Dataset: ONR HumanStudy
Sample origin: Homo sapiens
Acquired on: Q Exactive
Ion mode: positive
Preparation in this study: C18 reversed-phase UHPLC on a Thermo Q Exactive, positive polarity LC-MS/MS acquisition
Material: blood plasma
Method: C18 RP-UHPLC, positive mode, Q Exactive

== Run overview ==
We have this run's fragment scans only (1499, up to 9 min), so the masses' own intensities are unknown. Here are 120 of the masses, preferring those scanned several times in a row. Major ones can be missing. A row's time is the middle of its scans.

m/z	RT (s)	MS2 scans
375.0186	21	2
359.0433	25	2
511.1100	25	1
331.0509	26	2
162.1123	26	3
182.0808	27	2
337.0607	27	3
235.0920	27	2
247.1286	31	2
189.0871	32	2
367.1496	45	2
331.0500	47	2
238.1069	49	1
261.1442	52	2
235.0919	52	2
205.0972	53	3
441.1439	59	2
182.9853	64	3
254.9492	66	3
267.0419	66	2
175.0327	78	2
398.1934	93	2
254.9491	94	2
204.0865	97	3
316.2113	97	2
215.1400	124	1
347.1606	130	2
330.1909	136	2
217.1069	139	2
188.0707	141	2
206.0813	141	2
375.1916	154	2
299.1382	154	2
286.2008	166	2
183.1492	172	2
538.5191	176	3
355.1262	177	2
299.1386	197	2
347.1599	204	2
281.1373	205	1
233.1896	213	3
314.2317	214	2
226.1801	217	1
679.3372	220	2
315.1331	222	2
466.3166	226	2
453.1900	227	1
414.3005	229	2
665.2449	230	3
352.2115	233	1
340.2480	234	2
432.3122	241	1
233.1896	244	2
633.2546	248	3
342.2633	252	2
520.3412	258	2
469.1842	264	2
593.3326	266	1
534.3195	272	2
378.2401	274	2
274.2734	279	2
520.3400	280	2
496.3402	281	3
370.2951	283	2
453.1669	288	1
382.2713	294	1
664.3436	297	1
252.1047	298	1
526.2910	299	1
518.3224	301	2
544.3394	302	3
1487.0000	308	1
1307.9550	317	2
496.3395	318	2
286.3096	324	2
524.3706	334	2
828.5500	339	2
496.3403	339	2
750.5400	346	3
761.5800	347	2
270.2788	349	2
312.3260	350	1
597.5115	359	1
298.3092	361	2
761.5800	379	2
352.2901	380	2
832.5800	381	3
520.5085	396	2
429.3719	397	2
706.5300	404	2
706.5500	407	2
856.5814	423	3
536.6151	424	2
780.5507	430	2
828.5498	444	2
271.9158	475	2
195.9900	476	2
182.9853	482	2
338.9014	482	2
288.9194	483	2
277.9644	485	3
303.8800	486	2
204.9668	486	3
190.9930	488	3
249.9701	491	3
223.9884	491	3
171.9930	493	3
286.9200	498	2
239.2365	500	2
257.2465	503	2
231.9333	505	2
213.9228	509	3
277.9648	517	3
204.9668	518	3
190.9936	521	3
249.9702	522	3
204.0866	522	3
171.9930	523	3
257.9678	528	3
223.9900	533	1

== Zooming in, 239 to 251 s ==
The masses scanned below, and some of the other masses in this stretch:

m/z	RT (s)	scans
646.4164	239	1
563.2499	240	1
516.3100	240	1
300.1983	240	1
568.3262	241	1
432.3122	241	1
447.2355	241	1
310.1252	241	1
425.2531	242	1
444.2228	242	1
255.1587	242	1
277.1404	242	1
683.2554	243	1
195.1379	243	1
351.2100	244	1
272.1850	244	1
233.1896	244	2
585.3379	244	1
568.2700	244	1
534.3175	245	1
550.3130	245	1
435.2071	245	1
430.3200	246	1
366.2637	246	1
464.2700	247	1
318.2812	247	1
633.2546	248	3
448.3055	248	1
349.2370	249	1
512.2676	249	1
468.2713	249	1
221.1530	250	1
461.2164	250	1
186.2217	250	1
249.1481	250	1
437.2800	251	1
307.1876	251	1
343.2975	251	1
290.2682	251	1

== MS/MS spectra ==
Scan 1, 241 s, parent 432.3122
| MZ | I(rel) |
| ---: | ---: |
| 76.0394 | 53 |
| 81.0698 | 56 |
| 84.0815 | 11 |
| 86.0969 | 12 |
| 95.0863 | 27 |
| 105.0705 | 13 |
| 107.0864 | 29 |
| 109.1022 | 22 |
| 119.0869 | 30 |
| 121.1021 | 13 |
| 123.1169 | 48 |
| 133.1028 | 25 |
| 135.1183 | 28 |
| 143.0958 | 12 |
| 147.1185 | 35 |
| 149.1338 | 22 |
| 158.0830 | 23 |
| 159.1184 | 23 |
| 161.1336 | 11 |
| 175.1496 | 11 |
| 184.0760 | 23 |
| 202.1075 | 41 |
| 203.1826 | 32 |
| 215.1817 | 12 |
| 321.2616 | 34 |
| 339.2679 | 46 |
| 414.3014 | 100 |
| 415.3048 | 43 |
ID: The ion is C26H42NO4+.
Fragment ions: 76.0394 = C2H6NO2+; 81.0698 = C6H9+; 84.0815 = C5H10N+; 86.0969 = C5H12N+; 95.0863 = C7H11+; 105.0705 = C8H9+; 107.0864 = C8H11+; 121.1021 = C9H13+; 123.1169 = C9H15+; 184.0760 = C12H10NO+; 202.1075 = C9H16NO4+; 339.2679 = C24H35O+ loss of C2H7NO3; 414.3014 = C26H40NO3+ loss of H2O

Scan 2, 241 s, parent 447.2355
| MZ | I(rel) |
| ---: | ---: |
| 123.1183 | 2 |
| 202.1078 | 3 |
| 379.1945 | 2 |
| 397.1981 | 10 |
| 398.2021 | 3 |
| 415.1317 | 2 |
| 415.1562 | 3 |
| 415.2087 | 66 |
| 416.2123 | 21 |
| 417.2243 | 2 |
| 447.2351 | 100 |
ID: Best ion formula, uncertain: C23H36NaO7+.
Fragment ions: 415.2087 = C22H32NaO6+ loss of CH4O; 447.2351 = precursor

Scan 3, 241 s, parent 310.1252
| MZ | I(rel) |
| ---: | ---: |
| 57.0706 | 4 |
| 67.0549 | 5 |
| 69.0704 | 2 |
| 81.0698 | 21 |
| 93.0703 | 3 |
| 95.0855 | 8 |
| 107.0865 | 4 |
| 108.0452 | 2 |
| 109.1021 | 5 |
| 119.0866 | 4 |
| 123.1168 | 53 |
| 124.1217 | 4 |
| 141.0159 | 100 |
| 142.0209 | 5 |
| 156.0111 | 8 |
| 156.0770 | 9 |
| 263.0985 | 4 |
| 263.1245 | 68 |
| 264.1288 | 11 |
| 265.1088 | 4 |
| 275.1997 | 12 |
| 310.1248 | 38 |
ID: Best ion formula, uncertain: C13H21NNaO6+.
Fragment ions: 67.0549 = C5H7+; 81.0698 = C6H9+; 95.0855 = C7H11+; 109.1021 = C8H13+; 123.1168 = C9H15+; 141.0159 = C4H6NaO4+; 310.1248 = precursor

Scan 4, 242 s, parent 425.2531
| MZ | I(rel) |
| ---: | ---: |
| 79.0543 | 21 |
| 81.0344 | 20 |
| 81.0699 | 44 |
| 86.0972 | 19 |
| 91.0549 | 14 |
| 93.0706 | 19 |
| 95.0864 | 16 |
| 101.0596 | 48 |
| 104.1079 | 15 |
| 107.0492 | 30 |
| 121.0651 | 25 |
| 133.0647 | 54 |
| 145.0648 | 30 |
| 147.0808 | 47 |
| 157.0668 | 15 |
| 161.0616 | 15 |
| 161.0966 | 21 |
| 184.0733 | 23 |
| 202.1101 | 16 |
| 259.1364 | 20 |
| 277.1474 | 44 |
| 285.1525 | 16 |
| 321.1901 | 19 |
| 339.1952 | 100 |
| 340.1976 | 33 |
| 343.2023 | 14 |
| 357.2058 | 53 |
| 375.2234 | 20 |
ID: Small ions: 121.0651 C8H9O+, 104.1079 C5H14NO+, 95.0864 C7H11+, 93.0706 C7H9+, 91.0549 C7H7+, 86.0972 C5H12N+, 81.0699 C6H9+, 81.0344 C5H5O+, 79.0543 C6H7+. No confident formula. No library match.

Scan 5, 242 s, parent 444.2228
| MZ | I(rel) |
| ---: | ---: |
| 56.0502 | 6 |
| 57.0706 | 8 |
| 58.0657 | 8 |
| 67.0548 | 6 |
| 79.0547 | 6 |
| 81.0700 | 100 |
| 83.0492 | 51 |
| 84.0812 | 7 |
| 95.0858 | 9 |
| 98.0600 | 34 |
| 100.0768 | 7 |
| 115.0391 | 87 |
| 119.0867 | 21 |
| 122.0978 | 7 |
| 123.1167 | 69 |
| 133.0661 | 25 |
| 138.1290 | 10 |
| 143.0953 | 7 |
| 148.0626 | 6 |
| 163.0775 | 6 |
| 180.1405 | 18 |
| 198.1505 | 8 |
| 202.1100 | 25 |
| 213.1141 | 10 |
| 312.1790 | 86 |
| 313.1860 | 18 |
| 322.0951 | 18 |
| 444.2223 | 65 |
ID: Best ion formula, uncertain: C21H34NO9+. The call may need more than this one scan.
Fragment ions: 57.0706 = C4H9+; 67.0548 = C5H7+; 79.0547 = C6H7+; 81.0700 = C6H9+; 83.0492 = C5H7O+; 95.0858 = C7H11+; 115.0391 = C5H7O3+; 123.1167 = C9H15+; 213.1141 = C14H15NO+•; 312.1790 = C16H26NO5+; 313.1860 = C13H29O8+; 444.2223 = precursor

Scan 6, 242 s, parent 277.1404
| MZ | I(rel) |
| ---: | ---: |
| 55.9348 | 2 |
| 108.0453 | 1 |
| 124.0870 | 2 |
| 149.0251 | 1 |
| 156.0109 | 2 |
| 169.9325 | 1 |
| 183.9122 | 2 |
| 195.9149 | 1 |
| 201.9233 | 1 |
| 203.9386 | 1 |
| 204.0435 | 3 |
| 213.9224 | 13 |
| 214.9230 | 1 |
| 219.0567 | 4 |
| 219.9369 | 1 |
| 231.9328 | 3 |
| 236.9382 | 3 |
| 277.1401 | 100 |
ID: Best ion formula, uncertain: C14H22NaO4+. This ion alone may not settle the call.

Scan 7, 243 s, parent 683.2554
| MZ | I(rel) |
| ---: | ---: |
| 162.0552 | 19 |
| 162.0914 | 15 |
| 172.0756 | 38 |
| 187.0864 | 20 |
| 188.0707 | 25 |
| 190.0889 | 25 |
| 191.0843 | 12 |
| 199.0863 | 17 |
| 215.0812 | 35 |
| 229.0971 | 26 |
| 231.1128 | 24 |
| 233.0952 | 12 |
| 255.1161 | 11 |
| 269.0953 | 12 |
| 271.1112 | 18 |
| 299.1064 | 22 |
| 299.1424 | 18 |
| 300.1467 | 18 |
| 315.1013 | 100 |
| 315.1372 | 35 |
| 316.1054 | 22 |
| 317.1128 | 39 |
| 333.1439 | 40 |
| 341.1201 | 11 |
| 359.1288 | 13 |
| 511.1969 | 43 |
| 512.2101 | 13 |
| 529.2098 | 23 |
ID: Precursor ion composition C24H47N2O18S+; no structure assigned.
Fragment ions: 162.0552 = C9H8NO2+; 162.0914 = C10H12NO+; 172.0756 = C11H10NO+; 187.0864 = C11H11N2O+; 188.0707 = C11H10NO2+; 190.0889 = C8H16NO2S+; 199.0863 = C12H11N2O+; 215.0812 = C12H11N2O2+; 229.0971 = C13H13N2O2+; 231.1128 = C13H15N2O2+; 300.1467 = C11H26NO6S+; 317.1128 = C16H17N2O5+; 511.1969 = C16H35N2O16+; 512.2101 = C21H36O14+•

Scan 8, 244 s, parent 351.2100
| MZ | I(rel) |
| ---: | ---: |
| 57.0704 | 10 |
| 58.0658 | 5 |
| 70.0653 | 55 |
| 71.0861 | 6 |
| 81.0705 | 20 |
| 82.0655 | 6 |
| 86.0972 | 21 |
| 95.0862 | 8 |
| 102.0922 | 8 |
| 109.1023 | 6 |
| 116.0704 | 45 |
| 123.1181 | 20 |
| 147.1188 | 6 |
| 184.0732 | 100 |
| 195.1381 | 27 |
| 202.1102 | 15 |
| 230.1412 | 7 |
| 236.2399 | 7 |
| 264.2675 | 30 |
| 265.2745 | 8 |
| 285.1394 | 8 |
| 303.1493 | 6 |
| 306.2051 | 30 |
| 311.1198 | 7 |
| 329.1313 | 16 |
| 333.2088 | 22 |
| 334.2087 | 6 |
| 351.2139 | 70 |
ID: Small ions: 116.0704 C5H10NO2+, 102.0922 C5H12NO+, 95.0862 C7H11+, 86.0972 C5H12N+, 82.0655 C5H8N+, 81.0705 C6H9+, 71.0861 C5H11+, 70.0653 C4H8N+, 58.0658 C3H8N+, 57.0704 C4H9+. Often a marker: 70.0653 (proline immonium); isomers are possible. No confident formula. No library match.

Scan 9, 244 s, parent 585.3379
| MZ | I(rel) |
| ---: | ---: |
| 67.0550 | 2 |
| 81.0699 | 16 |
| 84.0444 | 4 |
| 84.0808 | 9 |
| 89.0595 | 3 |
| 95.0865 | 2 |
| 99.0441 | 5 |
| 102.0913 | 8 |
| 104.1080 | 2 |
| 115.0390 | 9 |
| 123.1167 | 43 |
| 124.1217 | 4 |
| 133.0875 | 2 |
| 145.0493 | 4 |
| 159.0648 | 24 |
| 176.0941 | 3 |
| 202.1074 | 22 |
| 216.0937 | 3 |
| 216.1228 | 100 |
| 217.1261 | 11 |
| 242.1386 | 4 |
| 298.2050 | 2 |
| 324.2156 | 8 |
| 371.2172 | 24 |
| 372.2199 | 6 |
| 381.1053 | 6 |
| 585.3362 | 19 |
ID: Best ion formula, uncertain: C29H49N2O10+.
Fragment ions: 81.0699 = C6H9+; 84.0808 = C5H10N+; 99.0441 = C5H7O2+; 102.0913 = C5H12NO+; 115.0390 = C5H7O3+; 123.1167 = C9H15+; 145.0493 = C6H9O4+; 159.0648 = C7H11O4+; 202.1074 = C9H16NO4+; 216.1228 = C10H18NO4+; 242.1386 = C12H20NO4+; 324.2156 = C18H30NO4+; 371.2172 = C18H31N2O6+; 585.3362 = precursor

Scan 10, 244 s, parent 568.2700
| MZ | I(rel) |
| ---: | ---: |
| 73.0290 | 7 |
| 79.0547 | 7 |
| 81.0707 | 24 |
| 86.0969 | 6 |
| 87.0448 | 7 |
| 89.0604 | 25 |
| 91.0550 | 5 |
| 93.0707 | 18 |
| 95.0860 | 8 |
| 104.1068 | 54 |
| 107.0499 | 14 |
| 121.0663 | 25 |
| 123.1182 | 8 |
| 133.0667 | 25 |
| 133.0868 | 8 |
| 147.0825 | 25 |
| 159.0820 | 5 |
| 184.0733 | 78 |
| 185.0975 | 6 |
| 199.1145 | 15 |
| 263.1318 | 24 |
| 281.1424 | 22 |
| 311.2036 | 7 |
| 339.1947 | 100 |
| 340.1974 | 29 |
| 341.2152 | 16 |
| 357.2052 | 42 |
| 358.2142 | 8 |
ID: Small ions: 133.0868 C6H13O3+, 107.0499 C7H7O+, 104.1068 C5H14NO+, 95.0860 C7H11+, 93.0707 C7H9+, 91.0550 C7H7+, 89.0604 C4H9O2+, 87.0448 C4H7O2+, 86.0969 C5H12N+, 81.0707 C6H9+, 79.0547 C6H7+, 73.0290 C3H5O2+. Often a marker: 104.1068 (choline), 89.0604 (polyethylene glycol unit); isomers are possible. No confident formula. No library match.

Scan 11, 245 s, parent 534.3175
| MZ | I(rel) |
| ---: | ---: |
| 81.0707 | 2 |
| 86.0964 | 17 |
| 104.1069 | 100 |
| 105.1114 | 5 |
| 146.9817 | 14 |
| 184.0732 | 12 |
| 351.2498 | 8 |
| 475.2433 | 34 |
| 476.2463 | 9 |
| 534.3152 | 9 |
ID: Tentatively the lipid LPC 16:0;O (C24H50NO8P, [M+Na]+).
Fragment ions: 86.0964 = C5H12N+; 104.1069 = C5H14NO+; 146.9817 = C2H5NaO4P+; 351.2498 = C19H36NaO4+; 475.2433 = C21H41NaO8P+ loss of C3H9N; 534.3152 = precursor

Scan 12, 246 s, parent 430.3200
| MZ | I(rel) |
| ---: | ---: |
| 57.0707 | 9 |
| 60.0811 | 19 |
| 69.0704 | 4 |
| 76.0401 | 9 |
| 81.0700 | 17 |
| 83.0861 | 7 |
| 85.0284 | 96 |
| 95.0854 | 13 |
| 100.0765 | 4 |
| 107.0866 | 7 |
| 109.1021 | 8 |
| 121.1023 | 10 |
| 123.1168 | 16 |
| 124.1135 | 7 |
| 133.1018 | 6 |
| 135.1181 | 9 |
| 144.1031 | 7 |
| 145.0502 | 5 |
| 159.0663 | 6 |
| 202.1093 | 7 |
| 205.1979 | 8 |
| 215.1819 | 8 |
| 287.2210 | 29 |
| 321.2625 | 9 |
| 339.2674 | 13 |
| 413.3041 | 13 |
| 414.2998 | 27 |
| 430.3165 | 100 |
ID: Small ions: 133.1018 C10H13+, 123.1168 C9H15+, 109.1021 C8H13+, 95.0854 C7H11+, 85.0284 C4H5O2+, 83.0861 C6H11+, 81.0700 C6H9+, 76.0401 C2H6NO2+, 60.0811 C3H10N+, 57.0707 C4H9+. Often a marker: 85.0284 (the acylcarnitine marker); isomers are possible. No confident formula. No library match.

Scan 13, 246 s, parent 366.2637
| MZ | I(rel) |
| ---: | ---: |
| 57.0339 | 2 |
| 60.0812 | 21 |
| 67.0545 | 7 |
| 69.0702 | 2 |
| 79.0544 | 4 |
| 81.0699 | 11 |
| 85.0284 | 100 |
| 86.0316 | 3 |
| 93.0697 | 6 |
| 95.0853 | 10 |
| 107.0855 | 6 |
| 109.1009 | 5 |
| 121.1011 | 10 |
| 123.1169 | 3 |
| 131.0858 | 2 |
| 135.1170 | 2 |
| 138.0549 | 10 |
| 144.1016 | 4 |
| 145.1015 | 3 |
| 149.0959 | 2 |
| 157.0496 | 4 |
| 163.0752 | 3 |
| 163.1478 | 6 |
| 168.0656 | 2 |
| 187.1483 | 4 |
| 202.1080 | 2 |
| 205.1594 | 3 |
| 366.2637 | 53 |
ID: Tentatively the lipid CAR 14:3 (C21H35NO4, [M+H]+).
Fragment ions: 60.0812 = C3H10N+; 67.0545 = C5H7+; 79.0544 = C6H7+; 81.0699 = C6H9+; 85.0284 = C4H5O2+; 93.0697 = C7H9+; 95.0853 = C7H11+; 107.0855 = C8H11+; 109.1009 = C8H13+; 121.1011 = C9H13+; 138.0549 = C7H8NO2+; 144.1016 = C7H14NO2+; 163.1478 = C12H19+; 187.1483 = C14H19+; 366.2637 = precursor

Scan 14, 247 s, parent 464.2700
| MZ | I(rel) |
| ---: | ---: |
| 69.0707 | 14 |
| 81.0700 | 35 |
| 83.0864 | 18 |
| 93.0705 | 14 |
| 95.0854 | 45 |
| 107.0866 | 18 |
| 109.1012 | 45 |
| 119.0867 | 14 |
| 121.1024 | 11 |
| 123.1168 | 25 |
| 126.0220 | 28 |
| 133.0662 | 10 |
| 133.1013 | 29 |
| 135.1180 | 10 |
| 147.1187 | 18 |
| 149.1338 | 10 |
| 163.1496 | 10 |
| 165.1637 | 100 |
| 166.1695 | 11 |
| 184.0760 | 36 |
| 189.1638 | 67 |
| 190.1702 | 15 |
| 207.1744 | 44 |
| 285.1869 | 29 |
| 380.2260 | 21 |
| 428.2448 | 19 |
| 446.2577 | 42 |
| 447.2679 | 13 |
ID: Mass differences fit H2O to 446.2577. Small ions: 165.1637 C12H21+, 133.1013 C10H13+, 123.1168 C9H15+, 109.1012 C8H13+, 95.0854 C7H11+, 93.0705 C7H9+, 83.0864 C6H11+, 81.0700 C6H9+, 69.0707 C5H9+. No confident formula. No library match.

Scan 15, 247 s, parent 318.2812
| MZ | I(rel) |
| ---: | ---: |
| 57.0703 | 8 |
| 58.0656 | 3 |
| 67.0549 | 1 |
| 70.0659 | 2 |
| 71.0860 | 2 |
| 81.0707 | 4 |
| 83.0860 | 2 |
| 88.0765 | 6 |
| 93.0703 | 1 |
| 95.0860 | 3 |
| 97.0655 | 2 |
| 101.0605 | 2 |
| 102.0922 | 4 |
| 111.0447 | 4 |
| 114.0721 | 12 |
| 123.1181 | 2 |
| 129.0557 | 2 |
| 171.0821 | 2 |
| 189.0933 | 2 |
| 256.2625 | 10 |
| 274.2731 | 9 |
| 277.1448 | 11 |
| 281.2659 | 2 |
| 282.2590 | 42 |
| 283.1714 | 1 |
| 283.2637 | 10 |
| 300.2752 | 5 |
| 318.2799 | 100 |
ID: Mass differences fit 2 H2O to 282.2590. Small ions: 111.0447 C6H7O2+, 102.0922 C5H12NO+, 95.0860 C7H11+, 88.0765 C4H10NO+, 81.0707 C6H9+, 71.0860 C5H11+, 58.0656 C3H8N+, 57.0703 C4H9+. No confident formula. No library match.

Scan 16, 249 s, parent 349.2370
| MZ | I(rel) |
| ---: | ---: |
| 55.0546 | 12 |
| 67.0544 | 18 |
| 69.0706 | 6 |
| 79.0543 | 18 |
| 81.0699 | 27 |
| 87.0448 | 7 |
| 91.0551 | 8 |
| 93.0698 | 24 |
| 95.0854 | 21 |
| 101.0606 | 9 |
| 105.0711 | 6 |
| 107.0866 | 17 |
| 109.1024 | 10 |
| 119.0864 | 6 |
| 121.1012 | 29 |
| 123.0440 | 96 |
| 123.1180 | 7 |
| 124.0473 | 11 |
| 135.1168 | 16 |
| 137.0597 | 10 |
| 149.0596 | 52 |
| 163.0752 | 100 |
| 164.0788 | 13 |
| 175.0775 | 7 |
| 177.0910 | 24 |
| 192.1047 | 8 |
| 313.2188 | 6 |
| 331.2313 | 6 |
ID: The ion is C21H33O4+.
Fragment ions: 55.0546 = C4H7+; 67.0544 = C5H7+; 69.0706 = C5H9+; 79.0543 = C6H7+; 81.0699 = C6H9+; 87.0448 = C4H7O2+; 91.0551 = C7H7+; 93.0698 = C7H9+; 95.0854 = C7H11+; 101.0606 = C5H9O2+; 119.0864 = C9H11+; 121.1012 = C9H13+; 123.0440 = C7H7O2+; 135.1168 = C10H15+; 137.0597 = C8H9O2+; 149.0596 = C9H9O2+; 163.0752 = C10H11O2+; 177.0910 = C11H13O2+

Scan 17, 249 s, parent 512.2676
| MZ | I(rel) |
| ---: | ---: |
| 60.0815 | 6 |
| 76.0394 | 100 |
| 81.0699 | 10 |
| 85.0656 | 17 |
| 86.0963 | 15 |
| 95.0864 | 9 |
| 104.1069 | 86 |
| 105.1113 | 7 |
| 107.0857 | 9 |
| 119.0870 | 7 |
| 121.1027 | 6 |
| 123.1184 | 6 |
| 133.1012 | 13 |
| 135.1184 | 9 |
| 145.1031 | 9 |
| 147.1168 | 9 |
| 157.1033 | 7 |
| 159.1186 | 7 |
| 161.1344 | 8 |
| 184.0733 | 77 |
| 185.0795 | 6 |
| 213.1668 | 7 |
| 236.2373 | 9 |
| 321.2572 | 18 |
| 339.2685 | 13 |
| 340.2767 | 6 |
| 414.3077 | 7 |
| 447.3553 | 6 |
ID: Small ions: 147.1168 C11H15+, 133.1012 C10H13+, 107.0857 C8H11+, 104.1069 C5H14NO+, 95.0864 C7H11+, 86.0963 C5H12N+, 85.0656 C5H9O+, 81.0699 C6H9+, 76.0394 C2H6NO2+, 60.0815 C3H10N+. Often a marker: 104.1069 (choline); isomers are possible. No confident formula. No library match.

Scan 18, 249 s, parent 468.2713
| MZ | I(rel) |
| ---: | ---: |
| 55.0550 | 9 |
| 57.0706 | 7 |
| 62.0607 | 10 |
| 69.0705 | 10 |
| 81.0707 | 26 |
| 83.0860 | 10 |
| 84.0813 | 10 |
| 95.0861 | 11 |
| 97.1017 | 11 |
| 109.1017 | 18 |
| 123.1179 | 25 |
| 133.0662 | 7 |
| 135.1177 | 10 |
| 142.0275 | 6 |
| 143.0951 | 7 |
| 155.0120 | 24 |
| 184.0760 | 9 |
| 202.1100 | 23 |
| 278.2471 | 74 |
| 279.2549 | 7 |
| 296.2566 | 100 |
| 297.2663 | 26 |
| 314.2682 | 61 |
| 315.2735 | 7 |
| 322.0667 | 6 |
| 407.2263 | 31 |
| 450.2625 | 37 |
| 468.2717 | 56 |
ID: Mass differences fit H2O to 450.2625. Ranked ion formulas (unconfirmed): C28H38NO5+ 0.56; C23H38N3O7+ 0.12. If C28H38NO5+: assigned ions: 450.2625 C28H36NO4+, 278.2471 C18H32NO+, 184.0760 C12H10NO+, 135.1177 C10H15+, 109.1017 C8H13+, 97.1017 C7H13+, 95.0861 C7H11+, 84.0813 C5H10N+, 83.0860 C6H11+, 81.0707 C6H9+, 69.0705 C5H9+, 62.0607 C2H8NO+, 57.0706 C4H9+, 55.0550 C4H7+. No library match.

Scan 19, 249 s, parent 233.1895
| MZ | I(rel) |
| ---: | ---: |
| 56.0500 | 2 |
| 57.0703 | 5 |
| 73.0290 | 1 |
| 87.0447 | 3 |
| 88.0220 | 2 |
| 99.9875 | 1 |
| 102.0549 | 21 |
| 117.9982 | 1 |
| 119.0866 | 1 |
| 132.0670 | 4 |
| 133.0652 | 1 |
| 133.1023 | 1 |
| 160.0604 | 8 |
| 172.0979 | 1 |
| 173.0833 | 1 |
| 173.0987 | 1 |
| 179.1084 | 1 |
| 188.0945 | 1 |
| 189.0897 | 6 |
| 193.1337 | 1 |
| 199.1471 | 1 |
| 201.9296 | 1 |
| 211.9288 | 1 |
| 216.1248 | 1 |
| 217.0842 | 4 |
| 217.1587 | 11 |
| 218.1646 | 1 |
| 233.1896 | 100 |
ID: Best ion formula, uncertain: C16H25O+. The call may need more than this one scan.

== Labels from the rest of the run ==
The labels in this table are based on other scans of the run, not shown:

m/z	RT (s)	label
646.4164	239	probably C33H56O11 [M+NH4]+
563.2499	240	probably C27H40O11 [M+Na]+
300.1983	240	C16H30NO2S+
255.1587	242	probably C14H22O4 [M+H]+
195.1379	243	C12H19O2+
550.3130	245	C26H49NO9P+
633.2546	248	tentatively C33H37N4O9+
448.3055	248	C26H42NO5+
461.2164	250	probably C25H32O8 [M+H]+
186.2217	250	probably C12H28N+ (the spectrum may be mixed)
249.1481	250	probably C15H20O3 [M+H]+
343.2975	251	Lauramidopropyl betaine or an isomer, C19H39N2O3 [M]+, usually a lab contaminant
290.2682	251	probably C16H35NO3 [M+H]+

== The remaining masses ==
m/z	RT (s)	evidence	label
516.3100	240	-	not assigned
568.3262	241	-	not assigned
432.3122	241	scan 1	C26H42NO4+
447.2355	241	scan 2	tentatively C23H36NaO7+
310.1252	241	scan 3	tentatively C13H21NNaO6+
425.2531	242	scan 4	not assigned
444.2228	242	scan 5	tentatively C21H34NO9+
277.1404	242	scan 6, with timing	probably [M+Na]+ of the molecule that gives 255.1587 (C14H22O4)
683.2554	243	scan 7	C24H47N2O18S+
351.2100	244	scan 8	not assigned
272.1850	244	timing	probably [M+NH4]+ of the molecule that gives 255.1587 (C14H22O4)
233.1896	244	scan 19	tentatively C16H25O+
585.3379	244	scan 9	tentatively C29H49N2O10+
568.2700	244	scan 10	not assigned
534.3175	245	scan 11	tentatively LPC 16:0;O, C24H50NO8P [M+Na]+
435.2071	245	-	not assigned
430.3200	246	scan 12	not assigned
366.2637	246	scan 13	tentatively CAR 14:3, C21H35NO4 [M+H]+
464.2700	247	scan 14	not assigned
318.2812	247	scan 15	not assigned
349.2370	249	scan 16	C21H33O4+
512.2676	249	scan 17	not assigned
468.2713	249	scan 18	not assigned
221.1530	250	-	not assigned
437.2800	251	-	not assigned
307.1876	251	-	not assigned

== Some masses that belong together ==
- At 242 s, 3 masses probably come from one molecule, C14H22O4: 255.1587 [M+H]+, 277.1404 [M+Na]+ and 272.1850 [M+NH4]+.